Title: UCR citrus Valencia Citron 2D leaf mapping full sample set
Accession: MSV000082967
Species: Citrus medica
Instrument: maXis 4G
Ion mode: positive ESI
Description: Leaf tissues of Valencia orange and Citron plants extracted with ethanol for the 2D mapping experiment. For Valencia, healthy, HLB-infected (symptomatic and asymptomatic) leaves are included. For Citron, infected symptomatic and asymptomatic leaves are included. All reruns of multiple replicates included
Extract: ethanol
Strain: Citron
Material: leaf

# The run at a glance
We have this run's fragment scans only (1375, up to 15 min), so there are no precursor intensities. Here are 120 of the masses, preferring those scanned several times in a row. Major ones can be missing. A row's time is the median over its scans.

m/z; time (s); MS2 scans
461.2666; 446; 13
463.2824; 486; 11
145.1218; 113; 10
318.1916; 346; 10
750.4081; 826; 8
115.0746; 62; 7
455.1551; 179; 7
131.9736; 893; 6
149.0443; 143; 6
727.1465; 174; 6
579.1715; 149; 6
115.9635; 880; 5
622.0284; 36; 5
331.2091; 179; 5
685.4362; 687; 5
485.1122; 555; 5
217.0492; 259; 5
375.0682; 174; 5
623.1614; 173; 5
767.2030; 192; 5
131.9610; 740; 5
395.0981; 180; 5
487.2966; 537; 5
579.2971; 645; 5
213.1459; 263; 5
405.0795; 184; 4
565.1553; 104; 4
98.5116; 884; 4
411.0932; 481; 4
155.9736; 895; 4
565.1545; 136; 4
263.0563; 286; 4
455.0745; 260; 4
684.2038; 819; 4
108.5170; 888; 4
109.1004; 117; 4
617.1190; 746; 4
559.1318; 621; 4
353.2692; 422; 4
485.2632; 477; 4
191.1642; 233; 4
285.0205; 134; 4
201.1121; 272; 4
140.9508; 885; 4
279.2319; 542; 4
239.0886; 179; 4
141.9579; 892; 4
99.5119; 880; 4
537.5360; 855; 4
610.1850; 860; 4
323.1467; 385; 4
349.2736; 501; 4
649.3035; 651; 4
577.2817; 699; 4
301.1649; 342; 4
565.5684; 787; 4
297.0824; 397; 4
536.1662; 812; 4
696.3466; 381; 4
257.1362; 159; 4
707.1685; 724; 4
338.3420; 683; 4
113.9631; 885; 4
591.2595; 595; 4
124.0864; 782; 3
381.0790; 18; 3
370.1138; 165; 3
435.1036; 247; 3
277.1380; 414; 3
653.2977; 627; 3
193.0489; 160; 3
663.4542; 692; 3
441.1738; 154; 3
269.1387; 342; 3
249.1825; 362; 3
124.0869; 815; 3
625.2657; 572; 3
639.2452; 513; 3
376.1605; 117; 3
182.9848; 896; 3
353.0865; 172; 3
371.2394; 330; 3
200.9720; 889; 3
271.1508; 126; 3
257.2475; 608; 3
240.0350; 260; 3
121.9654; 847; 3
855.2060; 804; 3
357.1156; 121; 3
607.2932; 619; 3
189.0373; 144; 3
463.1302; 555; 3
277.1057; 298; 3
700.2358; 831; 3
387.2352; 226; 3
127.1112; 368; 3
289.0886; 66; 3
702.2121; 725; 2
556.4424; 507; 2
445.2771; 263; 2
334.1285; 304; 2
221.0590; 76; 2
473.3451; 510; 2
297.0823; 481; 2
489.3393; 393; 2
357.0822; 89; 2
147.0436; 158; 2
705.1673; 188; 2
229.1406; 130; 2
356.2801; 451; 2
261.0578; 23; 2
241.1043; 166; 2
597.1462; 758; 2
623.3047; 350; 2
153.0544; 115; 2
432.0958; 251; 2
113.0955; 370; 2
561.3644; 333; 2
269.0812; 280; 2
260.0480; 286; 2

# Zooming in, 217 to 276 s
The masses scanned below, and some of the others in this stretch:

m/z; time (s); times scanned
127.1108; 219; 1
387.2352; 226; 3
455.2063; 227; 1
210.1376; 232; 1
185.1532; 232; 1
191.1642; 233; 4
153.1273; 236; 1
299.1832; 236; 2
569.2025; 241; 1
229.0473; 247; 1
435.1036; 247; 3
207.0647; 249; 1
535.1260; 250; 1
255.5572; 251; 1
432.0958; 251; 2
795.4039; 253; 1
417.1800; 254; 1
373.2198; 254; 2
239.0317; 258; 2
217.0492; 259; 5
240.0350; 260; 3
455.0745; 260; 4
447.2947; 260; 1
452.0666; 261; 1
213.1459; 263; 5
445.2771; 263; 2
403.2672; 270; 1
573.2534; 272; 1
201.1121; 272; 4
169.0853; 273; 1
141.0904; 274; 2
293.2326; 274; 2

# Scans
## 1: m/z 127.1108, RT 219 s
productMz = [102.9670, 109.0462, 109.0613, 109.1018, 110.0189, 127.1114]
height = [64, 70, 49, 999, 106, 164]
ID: Best ion formula, uncertain: C8H15O+. This scan alone may not settle the call.
Annotated peaks:
- 109.1018 = C8H13+ (H2O lost)
- 127.1114 = precursor

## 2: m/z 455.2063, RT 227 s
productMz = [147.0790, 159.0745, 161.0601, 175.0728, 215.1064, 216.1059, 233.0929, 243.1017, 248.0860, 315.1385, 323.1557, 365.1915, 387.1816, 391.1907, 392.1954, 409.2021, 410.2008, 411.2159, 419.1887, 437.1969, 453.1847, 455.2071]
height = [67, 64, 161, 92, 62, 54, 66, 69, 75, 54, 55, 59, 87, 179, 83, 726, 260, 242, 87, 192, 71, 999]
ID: Best ion formula, uncertain: C26H31O7+.
Annotated peaks:
- 147.0790 = C10H11O+
- 161.0601 = C10H9O2+
- 215.1064 = C14H15O2+
- 243.1017 = C15H15O3+
- 387.1816 = C22H27O6+ (C4H4O lost)
- 391.1907 = C25H27O4+ (CH2O2 + H2O lost)
- 409.2021 = C25H29O5+ (CH2O2 lost)
- 411.2159 = C25H31O5+ (CO2 lost)
- 437.1969 = C26H29O6+ (H2O lost)
- 455.2071 = precursor

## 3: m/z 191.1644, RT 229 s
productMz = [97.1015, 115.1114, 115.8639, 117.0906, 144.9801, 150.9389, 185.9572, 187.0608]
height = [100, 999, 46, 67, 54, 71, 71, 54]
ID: Ion C10H23O3+, likely [M+H]+ of C10H22O3; structure open.
Annotated peaks:
- 97.1015 = C7H13+
- 115.1114 = C7H15O+ (C3H8O2 lost)
- 117.0906 = C6H13O2+ (C4H10O lost)
Ranked candidates for C10H22O3 [M+H]+:
- 0.14 1-(1-butoxypropan-2-yloxy)propan-2-ol, CCCCOCC(C)OCC(C)O
- 0.86 none of these

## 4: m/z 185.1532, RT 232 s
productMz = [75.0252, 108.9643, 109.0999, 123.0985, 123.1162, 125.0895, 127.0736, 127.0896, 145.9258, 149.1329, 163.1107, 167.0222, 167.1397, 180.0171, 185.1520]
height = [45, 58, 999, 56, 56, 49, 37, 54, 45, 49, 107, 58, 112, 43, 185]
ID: Best ion formula, uncertain: C11H21O2+. The call may need more than this one scan.
Annotated peaks:
- 109.0999 = C8H13+ (C3H8O2 lost)
- 123.1162 = C9H15+ (C2H6O2 lost)
- 149.1329 = C11H17+ (2 H2O lost)
- 185.1520 = precursor

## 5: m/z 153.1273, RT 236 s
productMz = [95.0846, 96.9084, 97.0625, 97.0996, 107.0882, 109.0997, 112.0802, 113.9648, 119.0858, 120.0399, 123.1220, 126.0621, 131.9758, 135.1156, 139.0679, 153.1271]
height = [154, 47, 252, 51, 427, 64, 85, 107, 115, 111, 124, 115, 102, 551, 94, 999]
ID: Ion C10H17O+, likely [M+H]+ of C10H16O; structure open.

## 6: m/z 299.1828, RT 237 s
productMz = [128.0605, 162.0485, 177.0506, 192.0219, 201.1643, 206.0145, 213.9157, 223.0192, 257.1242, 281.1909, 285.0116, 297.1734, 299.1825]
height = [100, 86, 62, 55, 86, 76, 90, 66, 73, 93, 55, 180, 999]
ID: Best ion formula, uncertain: C16H27O5+. This scan alone may not settle the call.

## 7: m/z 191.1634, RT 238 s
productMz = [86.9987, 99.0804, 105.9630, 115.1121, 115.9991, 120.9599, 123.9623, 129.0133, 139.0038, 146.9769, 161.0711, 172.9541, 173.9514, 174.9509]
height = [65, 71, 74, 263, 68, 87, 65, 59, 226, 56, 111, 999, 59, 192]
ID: The ion is C10H23O3+. This scan alone may not settle the call. Much of the strong signal is not assigned to this ion.

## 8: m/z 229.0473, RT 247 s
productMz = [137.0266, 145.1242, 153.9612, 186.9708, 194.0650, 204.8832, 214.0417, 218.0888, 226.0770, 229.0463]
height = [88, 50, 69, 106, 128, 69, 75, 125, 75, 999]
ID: Best ion formula, uncertain: C11H10NaO4+. This ion alone may not settle the call.

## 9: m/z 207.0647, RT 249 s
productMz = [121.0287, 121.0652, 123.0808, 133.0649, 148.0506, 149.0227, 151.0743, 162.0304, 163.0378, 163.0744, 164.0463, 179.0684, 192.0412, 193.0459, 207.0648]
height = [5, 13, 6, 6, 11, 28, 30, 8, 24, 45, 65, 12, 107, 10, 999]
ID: Level 2: Citropten | C11H10O4 | [M+H]+ | COc1cc(OC)c2ccc(=O)oc2c1 A positional isomer or stereoisomer could give the same spectrum.
Annotated peaks:
- 121.0652 = C8H9O+ (C3H2O3 lost)
- 123.0808 = C8H11O+ (C3O3 lost)
- 133.0649 = C9H9O+ (C2H2O3 lost)
- 149.0227 = C8H5O3+ (C3H6O lost)
- 151.0743 = C9H11O2+ (C2O2 lost)
- 163.0378 = C9H7O3+ (C2H4O lost)
- 163.0744 = C10H11O2+ (CO2 lost)
- 179.0684 = C10H11O3+ (CO lost)
- 207.0648 = precursor

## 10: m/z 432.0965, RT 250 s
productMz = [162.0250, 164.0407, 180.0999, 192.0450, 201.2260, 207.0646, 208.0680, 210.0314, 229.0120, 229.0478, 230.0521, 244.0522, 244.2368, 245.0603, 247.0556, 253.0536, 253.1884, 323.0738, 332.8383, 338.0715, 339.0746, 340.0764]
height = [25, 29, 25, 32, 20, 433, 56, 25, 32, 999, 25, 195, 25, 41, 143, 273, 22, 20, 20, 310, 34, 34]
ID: Formula: undetermined. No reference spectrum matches.

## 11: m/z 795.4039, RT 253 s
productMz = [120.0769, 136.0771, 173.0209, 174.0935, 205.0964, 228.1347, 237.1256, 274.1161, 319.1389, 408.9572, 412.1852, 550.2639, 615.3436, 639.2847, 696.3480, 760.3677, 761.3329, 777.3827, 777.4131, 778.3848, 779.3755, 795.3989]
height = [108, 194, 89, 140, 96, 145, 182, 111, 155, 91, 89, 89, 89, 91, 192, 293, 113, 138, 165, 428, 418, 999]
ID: Losses from the precursor: H2O + NH3 to 760.3677, C6H12O6 to 615.3436. Formula: undetermined. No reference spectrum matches.

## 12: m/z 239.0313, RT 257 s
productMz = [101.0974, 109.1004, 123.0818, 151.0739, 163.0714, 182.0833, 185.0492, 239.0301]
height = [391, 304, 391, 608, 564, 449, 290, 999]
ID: The ion is C12H8NaO4+. This ion alone may not settle the call.

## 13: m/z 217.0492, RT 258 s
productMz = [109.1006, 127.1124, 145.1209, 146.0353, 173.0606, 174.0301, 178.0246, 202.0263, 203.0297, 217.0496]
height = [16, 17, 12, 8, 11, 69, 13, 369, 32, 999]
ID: The ion is C12H9O4+.

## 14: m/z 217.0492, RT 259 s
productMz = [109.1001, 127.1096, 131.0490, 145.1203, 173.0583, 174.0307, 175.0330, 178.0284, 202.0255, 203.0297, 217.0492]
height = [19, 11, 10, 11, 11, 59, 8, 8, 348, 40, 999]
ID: [M+H]+ of C12H8O4; probably Bergapten, COc1c2ccoc2cc2oc(=O)ccc12 or a near isomer. Class: Coumarins and derivatives.
Ranked candidates for C12H8O4 [M+H]+:
- 0.45 Bergapten, COc1c2ccoc2cc2oc(=O)ccc12
- 0.06 methoxsalen, COc1c2occc2cc2ccc(=O)oc12
- 0.06 4-methoxyfuro[2,3-f]chromen-7-one, COc1cc2oc(=O)ccc2c2occc12
- 0.43 none of these

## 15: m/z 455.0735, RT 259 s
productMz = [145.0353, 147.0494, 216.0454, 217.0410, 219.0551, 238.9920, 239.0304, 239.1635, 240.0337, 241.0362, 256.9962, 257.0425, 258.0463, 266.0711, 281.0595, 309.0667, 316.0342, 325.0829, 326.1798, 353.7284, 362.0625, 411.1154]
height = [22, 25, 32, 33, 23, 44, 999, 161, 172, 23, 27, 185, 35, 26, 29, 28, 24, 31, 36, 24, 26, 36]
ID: Comes out with scan 14, and the two masses fit one molecule, C12H8O4, as [M+H]+ there and [2M+Na]+ here. That would make the ion C24H16NaO8+.
Annotated peaks:
- 239.0304 = C12H8NaO4+

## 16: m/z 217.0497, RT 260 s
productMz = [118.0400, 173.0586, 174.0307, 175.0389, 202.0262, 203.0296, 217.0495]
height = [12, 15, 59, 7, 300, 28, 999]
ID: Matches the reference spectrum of Bergapten. Formula C12H8O4, ion [M+H]+, structure COc1c2ccoc2cc2oc(=O)ccc12.
Annotated peaks:
- 173.0586 = C11H9O2+ (CO2 lost)
- 217.0495 = precursor

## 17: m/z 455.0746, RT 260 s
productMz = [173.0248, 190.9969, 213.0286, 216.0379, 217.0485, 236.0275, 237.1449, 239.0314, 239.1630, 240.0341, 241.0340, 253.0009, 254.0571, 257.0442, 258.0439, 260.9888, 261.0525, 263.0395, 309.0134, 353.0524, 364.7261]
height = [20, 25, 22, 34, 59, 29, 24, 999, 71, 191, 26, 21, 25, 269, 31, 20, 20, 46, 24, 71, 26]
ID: Comes out with scan 14, and the two masses fit one molecule, C12H8O4, as [M+H]+ there and [2M+Na]+ here. So this ion is probably C24H16NaO8+.
Annotated peaks:
- 217.0485 = C12H9O4+
- 257.0442 = C14H9O5+ (C10H7NaO3 lost)

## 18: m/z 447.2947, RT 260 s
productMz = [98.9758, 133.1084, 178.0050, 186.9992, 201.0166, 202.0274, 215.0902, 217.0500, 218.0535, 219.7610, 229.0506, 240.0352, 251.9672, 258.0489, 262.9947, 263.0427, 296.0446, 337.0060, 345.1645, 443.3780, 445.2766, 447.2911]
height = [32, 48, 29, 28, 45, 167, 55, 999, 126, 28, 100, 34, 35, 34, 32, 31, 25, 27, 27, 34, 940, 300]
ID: Best ion formula, uncertain: C21H44NaO8+. This ion alone may not settle the call.

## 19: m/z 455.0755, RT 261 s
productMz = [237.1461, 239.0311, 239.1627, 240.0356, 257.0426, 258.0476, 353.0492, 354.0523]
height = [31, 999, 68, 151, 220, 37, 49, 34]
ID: Elutes with scan 14, and the two masses fit one molecule, C12H8O4, as [M+H]+ there and [2M+Na]+ here. So this ion is probably C24H16NaO8+.
Annotated peaks:
- 239.0311 = C12H8NaO4+

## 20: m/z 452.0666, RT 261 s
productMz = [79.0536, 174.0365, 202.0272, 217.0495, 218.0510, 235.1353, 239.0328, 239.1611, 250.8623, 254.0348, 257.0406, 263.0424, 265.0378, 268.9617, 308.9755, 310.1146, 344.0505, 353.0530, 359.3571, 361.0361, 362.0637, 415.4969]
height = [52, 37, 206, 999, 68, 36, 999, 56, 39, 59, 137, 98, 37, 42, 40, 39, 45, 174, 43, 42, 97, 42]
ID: Candidate ion formulas, none certain: C19H18NO10S+ 0.12. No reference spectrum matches.

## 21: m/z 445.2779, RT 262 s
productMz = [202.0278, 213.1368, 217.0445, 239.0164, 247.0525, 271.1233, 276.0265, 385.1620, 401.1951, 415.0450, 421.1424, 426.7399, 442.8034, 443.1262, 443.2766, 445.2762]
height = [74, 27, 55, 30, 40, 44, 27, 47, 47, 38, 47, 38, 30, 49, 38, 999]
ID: Best ion formula, uncertain: C21H42NaO8+. This ion alone may not settle the call.

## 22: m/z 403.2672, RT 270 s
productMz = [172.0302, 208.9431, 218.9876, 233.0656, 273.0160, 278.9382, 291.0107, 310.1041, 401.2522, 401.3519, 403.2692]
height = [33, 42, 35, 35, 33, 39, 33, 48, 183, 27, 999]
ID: Best ion formula, uncertain: C19H40NaO7+. This ion alone may not settle the call.

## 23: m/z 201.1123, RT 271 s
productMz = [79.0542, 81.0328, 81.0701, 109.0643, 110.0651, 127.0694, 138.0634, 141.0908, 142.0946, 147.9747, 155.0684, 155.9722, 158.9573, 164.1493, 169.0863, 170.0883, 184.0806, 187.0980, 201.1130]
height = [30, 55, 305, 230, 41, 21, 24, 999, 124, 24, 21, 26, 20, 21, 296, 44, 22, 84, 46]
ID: Ion C10H17O4+, likely [M+H]+ of C10H16O4; structure open.
Annotated peaks:
- 81.0328 = C5H5O+ (C5H12O3 lost)
- 81.0701 = C6H9+ (C4H8O4 lost)
- 109.0643 = C7H9O+ (C3H8O3 lost)
- 141.0908 = C8H13O2+ (C2H4O2 lost)
- 169.0863 = C9H13O3+ (CH4O lost)
- 201.1130 = precursor
Ranked candidates for C10H16O4 [M+H]+:
- 0.21 dimethyl cyclohexanedicarboxylate, COC(=O)C1CCC(C(=O)OC)CC1
- 0.08 dimethyl cyclohexane-1,1-dicarboxylate, COC(=O)C1(C(=O)OC)CCCCC1
- 0.04 dimethyl (1R,2R)-cyclohexane-1,2-dicarboxylate, COC(=O)C1CCCCC1C(=O)OC
- 0.04 dimethyl 3-methylcyclopentane-1,1-dicarboxylate, COC(=O)C1(C(=O)OC)CCC(C)C1
- 0.63 none of these

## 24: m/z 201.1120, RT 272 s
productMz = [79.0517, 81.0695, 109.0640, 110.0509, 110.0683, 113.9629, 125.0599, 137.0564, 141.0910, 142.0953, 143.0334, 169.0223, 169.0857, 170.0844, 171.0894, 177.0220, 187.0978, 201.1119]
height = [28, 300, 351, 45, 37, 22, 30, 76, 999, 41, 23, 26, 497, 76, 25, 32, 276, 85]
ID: Ion C10H17O4+, likely [M+H]+ of C10H16O4; structure open.
Annotated peaks:
- 81.0695 = C6H9+ (C4H8O4 lost)
- 109.0640 = C7H9O+ (C3H8O3 lost)
- 141.0910 = C8H13O2+ (C2H4O2 lost)
- 169.0857 = C9H13O3+ (CH4O lost)
- 201.1119 = precursor
Ranked candidates for C10H16O4 [M+H]+:
- 0.21 dimethyl cyclohexanedicarboxylate, COC(=O)C1CCC(C(=O)OC)CC1
- 0.08 dimethyl cyclohexane-1,1-dicarboxylate, COC(=O)C1(C(=O)OC)CCCCC1
- 0.04 dimethyl (1R,2R)-cyclohexane-1,2-dicarboxylate, COC(=O)C1CCCCC1C(=O)OC
- 0.04 dimethyl 3-methylcyclopentane-1,1-dicarboxylate, COC(=O)C1(C(=O)OC)CCC(C)C1
- 0.63 none of these

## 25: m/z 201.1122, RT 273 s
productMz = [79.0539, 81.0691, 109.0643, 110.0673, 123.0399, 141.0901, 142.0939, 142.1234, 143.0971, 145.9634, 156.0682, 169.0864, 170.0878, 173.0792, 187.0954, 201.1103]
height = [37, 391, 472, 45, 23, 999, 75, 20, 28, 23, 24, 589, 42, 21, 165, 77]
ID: The ion is C10H17O4+.
Annotated peaks:
- 81.0691 = C6H9+ (C4H8O4 lost)
- 109.0643 = C7H9O+ (C3H8O3 lost)
- 141.0901 = C8H13O2+ (C2H4O2 lost)
- 169.0864 = C9H13O3+ (CH4O lost)
- 187.0954 = C9H15O4+ (CH2 lost)
- 201.1103 = precursor

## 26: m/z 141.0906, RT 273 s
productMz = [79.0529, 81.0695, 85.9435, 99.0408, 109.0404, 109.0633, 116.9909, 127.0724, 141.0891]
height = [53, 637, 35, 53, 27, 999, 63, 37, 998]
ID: Losses from the precursor: CH4O to 109.0633, C2H4O2 to 81.0695. Candidate ion formulas, none certain: C8H13O2+ 0.65. Assuming C8H13O2+: fragments: 109.0633 C7H9O+, 81.0695 C6H9+, 79.0529 C6H7+. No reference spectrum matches.

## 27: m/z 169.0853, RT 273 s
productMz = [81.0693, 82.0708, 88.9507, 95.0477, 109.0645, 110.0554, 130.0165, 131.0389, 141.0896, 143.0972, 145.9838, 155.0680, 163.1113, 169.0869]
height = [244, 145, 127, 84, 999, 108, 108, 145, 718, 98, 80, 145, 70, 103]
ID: The ion is C9H13O3+. This scan alone may not settle the call.
Annotated peaks:
- 81.0693 = C6H9+ (C3H4O3 lost)
- 95.0477 = C6H7O+ (C3H6O2 lost)
- 109.0645 = C7H9O+ (C2H4O2 lost)
- 141.0896 = C8H13O2+ (CO lost)
- 169.0869 = precursor

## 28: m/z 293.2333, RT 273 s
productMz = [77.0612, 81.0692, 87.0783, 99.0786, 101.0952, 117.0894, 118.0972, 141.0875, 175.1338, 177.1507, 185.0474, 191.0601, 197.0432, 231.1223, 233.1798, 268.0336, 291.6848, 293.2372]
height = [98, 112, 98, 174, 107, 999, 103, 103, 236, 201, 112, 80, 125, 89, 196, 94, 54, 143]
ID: Best ion formula, uncertain: C15H33O5+. This scan alone may not settle the call.
Annotated peaks:
- 81.0692 = C6H9+
- 101.0952 = C6H13O+ (C9H20O4 lost)
- 117.0894 = C6H13O2+ (C9H20O3 lost)
- 175.1338 = C9H19O3+ (C6H14O2 lost)

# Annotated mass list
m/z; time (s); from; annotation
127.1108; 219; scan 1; tentatively C8H15O+
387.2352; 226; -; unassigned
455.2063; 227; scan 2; tentatively C26H31O7+
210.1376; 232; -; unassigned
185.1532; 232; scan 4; tentatively C11H21O2+
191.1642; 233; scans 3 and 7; probably C10H22O3 [M+H]+
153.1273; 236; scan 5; probably C10H16O [M+H]+
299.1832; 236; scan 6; tentatively C16H27O5+
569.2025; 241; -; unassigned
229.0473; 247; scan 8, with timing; probably [M+Na]+ of the molecule that gives 207.0647 (putatively Citropten)
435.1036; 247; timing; probably [2M+Na]+ of the molecule that gives 207.0647 (putatively Citropten)
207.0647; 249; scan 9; putatively Citropten, C11H10O4 [M+H]+
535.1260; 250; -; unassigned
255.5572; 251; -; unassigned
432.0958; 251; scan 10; unassigned
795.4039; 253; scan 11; unassigned
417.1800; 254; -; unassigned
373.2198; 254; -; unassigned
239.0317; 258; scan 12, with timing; probably [M+Na]+ of the molecule that gives 217.0492 (likely Bergapten or an isomer)
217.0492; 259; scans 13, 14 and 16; likely Bergapten or an isomer, C12H8O4 [M+H]+
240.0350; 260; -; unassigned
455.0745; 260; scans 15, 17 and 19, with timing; probably [2M+Na]+ of the molecule that gives 217.0492 (likely Bergapten or an isomer)
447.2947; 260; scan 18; tentatively C21H44NaO8+
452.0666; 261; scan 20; unassigned
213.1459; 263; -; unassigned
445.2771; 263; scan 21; tentatively C21H42NaO8+
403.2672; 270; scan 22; tentatively C19H40NaO7+
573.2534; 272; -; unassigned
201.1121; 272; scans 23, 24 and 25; probably C10H16O4 [M+H]+
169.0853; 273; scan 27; probably C9H13O3+
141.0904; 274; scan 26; unassigned
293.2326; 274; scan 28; tentatively C15H33O5+

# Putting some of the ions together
- At 249 s, 3 masses probably come from one molecule, putatively Citropten (C11H10O4): 207.0647 [M+H]+, 229.0473 [M+Na]+ and 435.1036 [2M+Na]+.
- At 259 s, 3 masses probably come from one molecule, likely Bergapten or an isomer (C12H8O4): 217.0492 [M+H]+, 239.0317 [M+Na]+ and 455.0745 [2M+Na]+.